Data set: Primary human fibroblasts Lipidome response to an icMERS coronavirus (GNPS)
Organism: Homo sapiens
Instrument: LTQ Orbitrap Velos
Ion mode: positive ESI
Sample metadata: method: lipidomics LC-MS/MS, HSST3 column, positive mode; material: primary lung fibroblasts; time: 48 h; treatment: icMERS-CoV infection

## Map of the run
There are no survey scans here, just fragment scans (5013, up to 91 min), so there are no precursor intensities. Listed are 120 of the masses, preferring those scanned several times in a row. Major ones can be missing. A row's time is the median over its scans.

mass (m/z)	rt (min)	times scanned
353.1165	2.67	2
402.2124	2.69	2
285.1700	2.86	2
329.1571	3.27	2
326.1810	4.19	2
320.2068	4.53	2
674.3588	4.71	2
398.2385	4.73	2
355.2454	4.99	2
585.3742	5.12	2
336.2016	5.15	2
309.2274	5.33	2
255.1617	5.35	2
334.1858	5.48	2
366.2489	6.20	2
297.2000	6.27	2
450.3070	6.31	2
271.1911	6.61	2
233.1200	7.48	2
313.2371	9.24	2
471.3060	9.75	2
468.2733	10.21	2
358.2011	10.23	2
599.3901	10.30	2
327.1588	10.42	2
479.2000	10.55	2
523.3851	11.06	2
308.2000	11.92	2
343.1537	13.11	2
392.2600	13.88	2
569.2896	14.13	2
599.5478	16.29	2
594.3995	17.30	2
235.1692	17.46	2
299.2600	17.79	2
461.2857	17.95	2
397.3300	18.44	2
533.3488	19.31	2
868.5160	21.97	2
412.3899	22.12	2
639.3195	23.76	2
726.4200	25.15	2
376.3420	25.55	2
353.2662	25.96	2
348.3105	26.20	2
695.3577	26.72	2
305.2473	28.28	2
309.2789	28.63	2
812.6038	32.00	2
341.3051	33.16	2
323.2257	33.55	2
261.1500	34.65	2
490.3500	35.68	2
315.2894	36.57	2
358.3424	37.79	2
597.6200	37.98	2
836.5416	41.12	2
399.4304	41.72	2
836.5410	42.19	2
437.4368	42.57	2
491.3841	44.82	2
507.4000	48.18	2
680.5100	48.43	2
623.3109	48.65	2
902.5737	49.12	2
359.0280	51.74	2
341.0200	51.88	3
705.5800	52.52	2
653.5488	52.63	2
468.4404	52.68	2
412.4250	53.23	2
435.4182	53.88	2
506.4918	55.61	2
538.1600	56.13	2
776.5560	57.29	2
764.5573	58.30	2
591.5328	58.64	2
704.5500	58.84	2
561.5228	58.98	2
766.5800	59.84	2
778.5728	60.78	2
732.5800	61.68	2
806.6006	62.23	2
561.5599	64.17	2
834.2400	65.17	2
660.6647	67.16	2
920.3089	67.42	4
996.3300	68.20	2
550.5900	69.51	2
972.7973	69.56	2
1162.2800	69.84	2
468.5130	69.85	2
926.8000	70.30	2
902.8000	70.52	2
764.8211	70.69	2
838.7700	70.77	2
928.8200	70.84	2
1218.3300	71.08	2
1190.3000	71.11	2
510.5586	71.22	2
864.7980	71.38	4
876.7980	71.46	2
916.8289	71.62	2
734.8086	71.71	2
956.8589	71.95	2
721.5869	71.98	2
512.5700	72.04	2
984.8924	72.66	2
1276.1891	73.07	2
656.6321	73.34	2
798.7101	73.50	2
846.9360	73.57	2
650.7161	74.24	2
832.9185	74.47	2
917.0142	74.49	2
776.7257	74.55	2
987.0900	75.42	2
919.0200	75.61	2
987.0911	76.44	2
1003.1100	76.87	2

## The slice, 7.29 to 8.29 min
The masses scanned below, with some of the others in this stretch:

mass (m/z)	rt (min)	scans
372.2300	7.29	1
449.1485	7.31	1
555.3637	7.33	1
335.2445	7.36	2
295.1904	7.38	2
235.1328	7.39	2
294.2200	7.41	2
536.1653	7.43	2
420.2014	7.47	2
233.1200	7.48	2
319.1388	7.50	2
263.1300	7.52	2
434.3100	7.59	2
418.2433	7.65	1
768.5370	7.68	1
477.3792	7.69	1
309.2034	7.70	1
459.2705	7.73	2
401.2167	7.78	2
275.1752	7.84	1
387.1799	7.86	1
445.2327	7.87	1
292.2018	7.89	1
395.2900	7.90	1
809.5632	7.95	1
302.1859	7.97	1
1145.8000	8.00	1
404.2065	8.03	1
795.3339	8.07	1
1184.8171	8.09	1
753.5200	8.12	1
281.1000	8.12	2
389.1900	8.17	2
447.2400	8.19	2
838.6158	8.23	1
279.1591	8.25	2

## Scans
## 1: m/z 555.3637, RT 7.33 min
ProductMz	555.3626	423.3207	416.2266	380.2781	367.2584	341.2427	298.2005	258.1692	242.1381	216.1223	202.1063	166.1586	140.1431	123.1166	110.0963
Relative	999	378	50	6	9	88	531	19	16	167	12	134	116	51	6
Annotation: Tentative formulas, best first: C29H51N2O8+ 0.15. Losses from the precursor: C5H8O4 to 423.3207. By mass alone: 166.1586 C11H20N+, 140.1431 C9H18N+, 123.1166 C9H15+.

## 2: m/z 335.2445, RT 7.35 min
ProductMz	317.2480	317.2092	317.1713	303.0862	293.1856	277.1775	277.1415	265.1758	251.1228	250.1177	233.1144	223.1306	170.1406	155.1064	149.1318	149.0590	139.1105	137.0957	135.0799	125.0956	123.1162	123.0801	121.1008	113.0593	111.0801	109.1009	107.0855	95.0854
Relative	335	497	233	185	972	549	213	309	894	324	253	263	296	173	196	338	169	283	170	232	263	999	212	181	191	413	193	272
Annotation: By mass alone: 121.1008 C9H13+, 109.1009 C8H13+, 107.0855 C8H11+, 95.0854 C7H11+.

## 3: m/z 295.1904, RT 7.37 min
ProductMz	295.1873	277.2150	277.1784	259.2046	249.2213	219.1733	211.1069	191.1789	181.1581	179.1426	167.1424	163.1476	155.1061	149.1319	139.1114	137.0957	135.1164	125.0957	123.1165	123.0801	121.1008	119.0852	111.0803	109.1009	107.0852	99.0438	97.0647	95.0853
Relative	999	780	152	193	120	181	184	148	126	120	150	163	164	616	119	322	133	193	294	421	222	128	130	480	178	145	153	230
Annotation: The ion is C17H27O4+. Confidence 0.98.
Peak formulas, by exact mass: 95.0853: C7H11+; 97.0647: C6H9O+ (loss of C11H18O3); 99.0438: C5H7O2+ (loss of C12H20O2); 107.0852: C8H11+ (loss of C9H16O4); 109.1009: C8H13+ (loss of C9H14O4); 111.0803: C7H11O+ (loss of C10H16O3); 119.0852: C9H11+ (loss of C8H16O4); 121.1008: C9H13+ (loss of C8H14O4); 123.0801: C8H11O+ (loss of C9H16O3); 123.1165: C9H15+ (loss of C8H12O4); 125.0957: C8H13O+ (loss of C9H14O3); 135.1164: C10H15+ (loss of C7H12O4); 137.0957: C9H13O+ (loss of C8H14O3); 139.1114: C9H15O+ (loss of C8H12O3); 149.1319: C11H17+ (loss of C6H10O4); 155.1061: C9H15O2+ (loss of C8H12O2); 163.1476: C12H19+ (loss of C5H8O4); 167.1424: C11H19O+ (loss of C6H8O3); 179.1426: C12H19O+ (loss of C5H8O3); 181.1581: C12H21O+ (loss of C5H6O3); 191.1789: C14H23+ (loss of C3H4O4); 219.1733: C15H23O+ (loss of C2H4O3); 277.1784: C17H25O3+ (loss of H2O); 295.1873: C17H27O4+ (precursor)

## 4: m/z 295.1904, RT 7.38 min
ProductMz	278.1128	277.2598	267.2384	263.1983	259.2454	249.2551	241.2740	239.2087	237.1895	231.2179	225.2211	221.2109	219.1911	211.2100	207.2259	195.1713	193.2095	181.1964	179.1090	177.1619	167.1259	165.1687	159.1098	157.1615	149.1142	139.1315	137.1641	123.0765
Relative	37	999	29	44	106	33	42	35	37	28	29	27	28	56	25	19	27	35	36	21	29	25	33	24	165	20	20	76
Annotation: The ion is C17H27O4+. A better scan would help confirm this. Some main peaks are unassigned, so the spectrum may be mixed.

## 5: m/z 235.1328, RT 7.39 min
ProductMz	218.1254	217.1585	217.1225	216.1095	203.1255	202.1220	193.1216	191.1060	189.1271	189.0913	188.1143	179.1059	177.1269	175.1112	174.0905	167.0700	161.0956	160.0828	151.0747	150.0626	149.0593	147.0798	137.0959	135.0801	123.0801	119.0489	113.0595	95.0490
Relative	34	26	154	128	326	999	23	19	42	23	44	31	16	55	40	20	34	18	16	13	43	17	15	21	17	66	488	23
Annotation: Ion formula probably C14H19O3+. A better scan would help confirm this.

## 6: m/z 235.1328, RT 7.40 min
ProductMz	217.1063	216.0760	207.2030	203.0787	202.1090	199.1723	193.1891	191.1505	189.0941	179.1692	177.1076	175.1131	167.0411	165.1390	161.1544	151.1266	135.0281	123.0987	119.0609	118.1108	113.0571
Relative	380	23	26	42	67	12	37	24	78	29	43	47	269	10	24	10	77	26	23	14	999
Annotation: The ion is C14H19O3+. A better scan would help confirm this. Some main peaks are unassigned, so the spectrum may be mixed.

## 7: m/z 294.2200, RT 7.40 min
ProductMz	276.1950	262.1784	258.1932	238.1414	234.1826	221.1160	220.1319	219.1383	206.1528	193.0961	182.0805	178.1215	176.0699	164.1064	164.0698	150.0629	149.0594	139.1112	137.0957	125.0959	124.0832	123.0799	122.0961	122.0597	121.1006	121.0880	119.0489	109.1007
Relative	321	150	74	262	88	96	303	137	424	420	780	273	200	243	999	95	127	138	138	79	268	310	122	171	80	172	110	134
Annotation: By mass alone: 122.0961 C8H12N+, 121.1006 C9H13+, 109.1007 C8H13+.

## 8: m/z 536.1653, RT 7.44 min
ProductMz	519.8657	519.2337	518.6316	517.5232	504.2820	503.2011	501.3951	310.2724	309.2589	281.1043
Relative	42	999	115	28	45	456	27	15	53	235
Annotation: Reads as siloxane background ion. A better scan would help confirm this. Confidence 0.93.

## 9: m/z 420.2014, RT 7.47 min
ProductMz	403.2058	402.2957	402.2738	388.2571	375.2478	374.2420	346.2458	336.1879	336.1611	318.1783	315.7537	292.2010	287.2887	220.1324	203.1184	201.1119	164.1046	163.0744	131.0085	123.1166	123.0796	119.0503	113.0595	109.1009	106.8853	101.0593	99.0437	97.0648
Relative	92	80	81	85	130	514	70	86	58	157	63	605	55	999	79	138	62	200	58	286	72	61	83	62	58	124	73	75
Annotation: By mass alone: 123.1166 C9H15+, 109.1009 C8H13+.

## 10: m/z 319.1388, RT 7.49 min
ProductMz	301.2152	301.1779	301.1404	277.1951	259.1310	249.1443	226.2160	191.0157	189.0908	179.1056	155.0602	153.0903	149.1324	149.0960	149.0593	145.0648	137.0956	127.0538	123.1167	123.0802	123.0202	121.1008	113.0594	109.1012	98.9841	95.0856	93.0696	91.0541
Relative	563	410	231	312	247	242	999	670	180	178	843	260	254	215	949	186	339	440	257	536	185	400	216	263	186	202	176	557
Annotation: By mass alone: 149.1324 C11H17+, 127.0538 C10H7+, 123.1167 C9H15+, 121.1008 C9H13+, 109.1012 C8H13+, 95.0856 C7H11+, 93.0696 C7H9+, 91.0541 C7H7+. Often a marker: 91.0541 (benzyl or tropylium); isomers are possible.

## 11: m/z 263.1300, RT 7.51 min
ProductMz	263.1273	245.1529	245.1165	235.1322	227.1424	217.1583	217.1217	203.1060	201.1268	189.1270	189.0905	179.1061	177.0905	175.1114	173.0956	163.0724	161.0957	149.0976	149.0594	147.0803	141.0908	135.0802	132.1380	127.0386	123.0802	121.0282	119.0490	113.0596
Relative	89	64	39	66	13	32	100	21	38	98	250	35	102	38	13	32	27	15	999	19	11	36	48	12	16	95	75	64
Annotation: Likely formula C15H18O4 ([M+H]+, ion C15H19O4+). Confidence 0.70.
Peak formulas, by exact mass: 113.0596: C6H9O2+ (loss of C9H10O2); 119.0490: C8H7O+ (loss of C7H12O3); 121.0282: C7H5O2+ (loss of C8H14O2); 149.0594: C9H9O2+ (loss of C6H10O2); 177.0905: C11H13O2+ (loss of C4H6O2); 189.0905: C12H13O2+ (loss of C3H6O2); 189.1270: C13H17O+ (loss of C2H2O3); 217.1217: C14H17O2+ (loss of CH2O2); 235.1322: C14H19O3+ (loss of CO); 263.1273: C15H19O4+ (precursor)

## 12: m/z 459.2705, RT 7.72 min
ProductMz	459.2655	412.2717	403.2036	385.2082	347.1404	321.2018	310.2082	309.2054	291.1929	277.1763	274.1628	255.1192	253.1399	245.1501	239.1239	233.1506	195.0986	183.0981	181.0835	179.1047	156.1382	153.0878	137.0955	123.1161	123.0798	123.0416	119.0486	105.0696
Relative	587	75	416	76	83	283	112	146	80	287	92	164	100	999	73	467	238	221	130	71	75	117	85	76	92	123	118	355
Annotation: The ion is C22H39N2O8+. Another ion of the same compound would help confirm this. Confidence 0.92.
Peak formulas, by exact mass: 105.0696: C8H9+; 119.0486: C8H7O+; 123.0798: C8H11O+; 123.1161: C9H15+; 137.0955: C9H13O+; 153.0878: C4H13N2O4+; 156.1382: C9H18NO+; 179.1047: C11H15O2+; 183.0981: C5H15N2O5+; 195.0986: C6H15N2O5+; 233.1506: C10H21N2O4+; 239.1239: C8H19N2O6+; 245.1501: C11H21N2O4+; 253.1399: C9H21N2O6+; 255.1192: C8H19N2O7+; 274.1628: C13H24NO5+ (loss of C9H15NO3); 277.1763: C12H25N2O5+ (loss of C10H14O3); 309.2054: C18H29O4+ (loss of C4H10N2O4); 321.2018: C14H29N2O6+ (loss of C8H10O2); 403.2036: C18H31N2O8+ (loss of C4H8); 459.2655: C22H39N2O8+ (precursor)

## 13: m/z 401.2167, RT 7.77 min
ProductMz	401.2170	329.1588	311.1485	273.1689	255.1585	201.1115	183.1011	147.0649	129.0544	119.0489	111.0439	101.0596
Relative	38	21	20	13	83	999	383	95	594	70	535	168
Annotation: The ion is C20H33O8+. Confidence 1.00. Likely class: Carboxylic acids and derivatives.
Peak formulas, by exact mass: 101.0596: C5H9O2+; 111.0439: C6H7O2+; 119.0489: C8H7O+; 129.0544: C6H9O3+; 147.0649: C6H11O4+; 183.1011: C10H15O3+; 201.1115: C10H17O4+; 255.1585: C14H23O4+ (loss of C6H10O4); 401.2170: C20H33O8+ (precursor)

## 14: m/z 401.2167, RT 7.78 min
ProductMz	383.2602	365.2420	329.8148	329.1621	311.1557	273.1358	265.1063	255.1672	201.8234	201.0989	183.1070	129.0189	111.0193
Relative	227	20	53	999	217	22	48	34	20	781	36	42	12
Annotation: The ion is C20H33O8+. A better scan would help confirm this. Some main peaks are unassigned, so the spectrum may be mixed.

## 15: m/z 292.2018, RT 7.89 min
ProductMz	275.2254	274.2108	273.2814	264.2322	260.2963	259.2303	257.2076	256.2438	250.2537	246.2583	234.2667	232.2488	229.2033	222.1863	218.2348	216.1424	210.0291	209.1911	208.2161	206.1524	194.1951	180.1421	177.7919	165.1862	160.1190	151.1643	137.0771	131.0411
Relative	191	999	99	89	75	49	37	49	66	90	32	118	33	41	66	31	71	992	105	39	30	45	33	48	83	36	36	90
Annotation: The ion is C16H26N3O2+. A better scan would help confirm this.

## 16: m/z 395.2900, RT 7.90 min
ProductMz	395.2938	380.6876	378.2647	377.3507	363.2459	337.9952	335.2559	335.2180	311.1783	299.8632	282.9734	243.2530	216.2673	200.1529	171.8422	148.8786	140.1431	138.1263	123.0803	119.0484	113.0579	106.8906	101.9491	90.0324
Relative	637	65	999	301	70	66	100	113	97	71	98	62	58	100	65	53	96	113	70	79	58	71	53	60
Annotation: Ion formula probably C22H39N2O4+. Confidence 0.70.
Peak formulas, by exact mass: 90.0324: C6H4N+; 119.0484: C8H7O+; 123.0803: C8H11O+; 138.1263: C9H16N+; 140.1431: C9H18N+; 335.2180: C20H31O4+ (loss of C2H8N2); 335.2559: C21H35O3+ (loss of CH4N2O); 378.2647: C22H36NO4+ (loss of NH3); 395.2938: C22H39N2O4+ (precursor)

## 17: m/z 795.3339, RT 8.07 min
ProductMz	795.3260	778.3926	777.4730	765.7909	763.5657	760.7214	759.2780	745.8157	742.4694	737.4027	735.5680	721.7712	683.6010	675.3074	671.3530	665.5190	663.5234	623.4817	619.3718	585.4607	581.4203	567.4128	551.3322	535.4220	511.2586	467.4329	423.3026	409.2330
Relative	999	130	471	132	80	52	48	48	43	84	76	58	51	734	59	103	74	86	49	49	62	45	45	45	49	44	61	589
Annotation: Likely formula C22H26O6 ([2M+Na]+, ion C44H52NaO12+). Another ion of the same compound would help confirm this. Confidence 0.83.
Peak formulas, by exact mass: 675.3074: C37H48NaO10+ (loss of C7H4O2); 795.3260: C44H52NaO12+ (precursor)

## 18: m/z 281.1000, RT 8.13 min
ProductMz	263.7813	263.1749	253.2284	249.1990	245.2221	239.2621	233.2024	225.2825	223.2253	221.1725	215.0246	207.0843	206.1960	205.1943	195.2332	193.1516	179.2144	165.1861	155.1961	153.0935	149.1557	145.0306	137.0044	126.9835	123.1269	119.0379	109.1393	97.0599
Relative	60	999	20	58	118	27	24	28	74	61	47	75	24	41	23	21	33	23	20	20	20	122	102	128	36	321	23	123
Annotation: The ion is C14H17O6+. A better scan would help confirm this. Some main peaks are unassigned, so the spectrum may be mixed.

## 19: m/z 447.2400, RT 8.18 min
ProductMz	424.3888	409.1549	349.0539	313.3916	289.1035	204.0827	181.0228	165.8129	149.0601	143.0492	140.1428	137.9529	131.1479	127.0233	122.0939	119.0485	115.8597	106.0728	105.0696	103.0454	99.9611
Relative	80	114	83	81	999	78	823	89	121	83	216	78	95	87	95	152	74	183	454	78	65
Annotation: By mass alone: 140.1428 C9H18N+, 105.0696 C8H9+.

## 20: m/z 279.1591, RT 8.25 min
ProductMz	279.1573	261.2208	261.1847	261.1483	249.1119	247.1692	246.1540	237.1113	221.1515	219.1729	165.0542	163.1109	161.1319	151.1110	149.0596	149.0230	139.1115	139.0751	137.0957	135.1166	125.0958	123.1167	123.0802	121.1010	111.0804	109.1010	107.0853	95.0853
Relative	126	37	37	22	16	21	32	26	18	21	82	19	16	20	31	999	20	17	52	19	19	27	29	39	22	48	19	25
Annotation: Likely formula C16H22O4 ([M+H]+, ion C16H23O4+). Confidence 1.00. Likely class: Benzene and substituted derivatives.
Peak formulas, by exact mass: 109.1010: C8H13+ (loss of C8H10O4); 137.0957: C9H13O+ (loss of C7H10O3); 149.0230: C8H5O3+ (loss of C8H18O); 165.0542: C9H9O3+ (loss of C7H14O); 279.1573: C16H23O4+ (precursor)
Possible structures for C16H22O4 [M+H]+ (probability): Dibutyl phthalate, CCCCOC(=O)c1ccccc1C(=O)OCCCC (0.26); Diisobutyl phthalate, CC(C)COC(=O)c1ccccc1C(=O)OCC(C)C (0.12); Octyl hydrogen phthalate, CCCCCCCCOC(=O)c1ccccc1C(=O)O (0.09); MEHP, CCCCC(CC)COC(=O)c1ccccc1C(=O)O (0.05); something else (0.48)

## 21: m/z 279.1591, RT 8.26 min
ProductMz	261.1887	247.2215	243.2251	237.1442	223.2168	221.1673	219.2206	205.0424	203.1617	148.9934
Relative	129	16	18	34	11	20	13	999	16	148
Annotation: The ion is C16H23O4+. A better scan would help confirm this. Some main peaks are unassigned, so the spectrum may be mixed.

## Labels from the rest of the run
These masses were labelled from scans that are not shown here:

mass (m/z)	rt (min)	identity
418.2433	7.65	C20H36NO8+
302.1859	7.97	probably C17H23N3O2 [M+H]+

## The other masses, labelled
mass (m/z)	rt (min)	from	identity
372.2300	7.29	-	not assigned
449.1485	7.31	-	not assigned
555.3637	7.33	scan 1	not assigned
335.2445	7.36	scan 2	not assigned
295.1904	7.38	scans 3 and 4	C17H27O4+
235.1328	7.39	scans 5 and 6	tentatively C14H19O3+
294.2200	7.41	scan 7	not assigned
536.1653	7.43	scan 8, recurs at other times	probably a siloxane background ion (perhaps background, or a peak's tail)
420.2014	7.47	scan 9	not assigned
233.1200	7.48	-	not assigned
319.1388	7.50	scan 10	not assigned
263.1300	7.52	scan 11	probably C15H18O4 [M+H]+
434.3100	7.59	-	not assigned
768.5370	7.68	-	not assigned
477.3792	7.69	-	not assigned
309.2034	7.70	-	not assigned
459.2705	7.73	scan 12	probably C22H39N2O8+
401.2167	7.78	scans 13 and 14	C20H33O8+
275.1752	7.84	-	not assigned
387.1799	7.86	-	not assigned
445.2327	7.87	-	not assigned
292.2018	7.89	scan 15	probably C16H26N3O2+
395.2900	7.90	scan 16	tentatively C22H39N2O4+
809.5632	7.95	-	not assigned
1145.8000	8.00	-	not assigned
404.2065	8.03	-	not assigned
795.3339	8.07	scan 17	probably C22H26O6 [2M+Na]+
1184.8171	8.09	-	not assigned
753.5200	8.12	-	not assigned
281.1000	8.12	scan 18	probably C14H17O6+ (the spectrum may be mixed)
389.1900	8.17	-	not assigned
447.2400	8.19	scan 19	not assigned
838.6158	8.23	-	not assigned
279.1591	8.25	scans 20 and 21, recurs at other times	probably C16H22O4 [M+H]+ (perhaps background, or a peak's tail)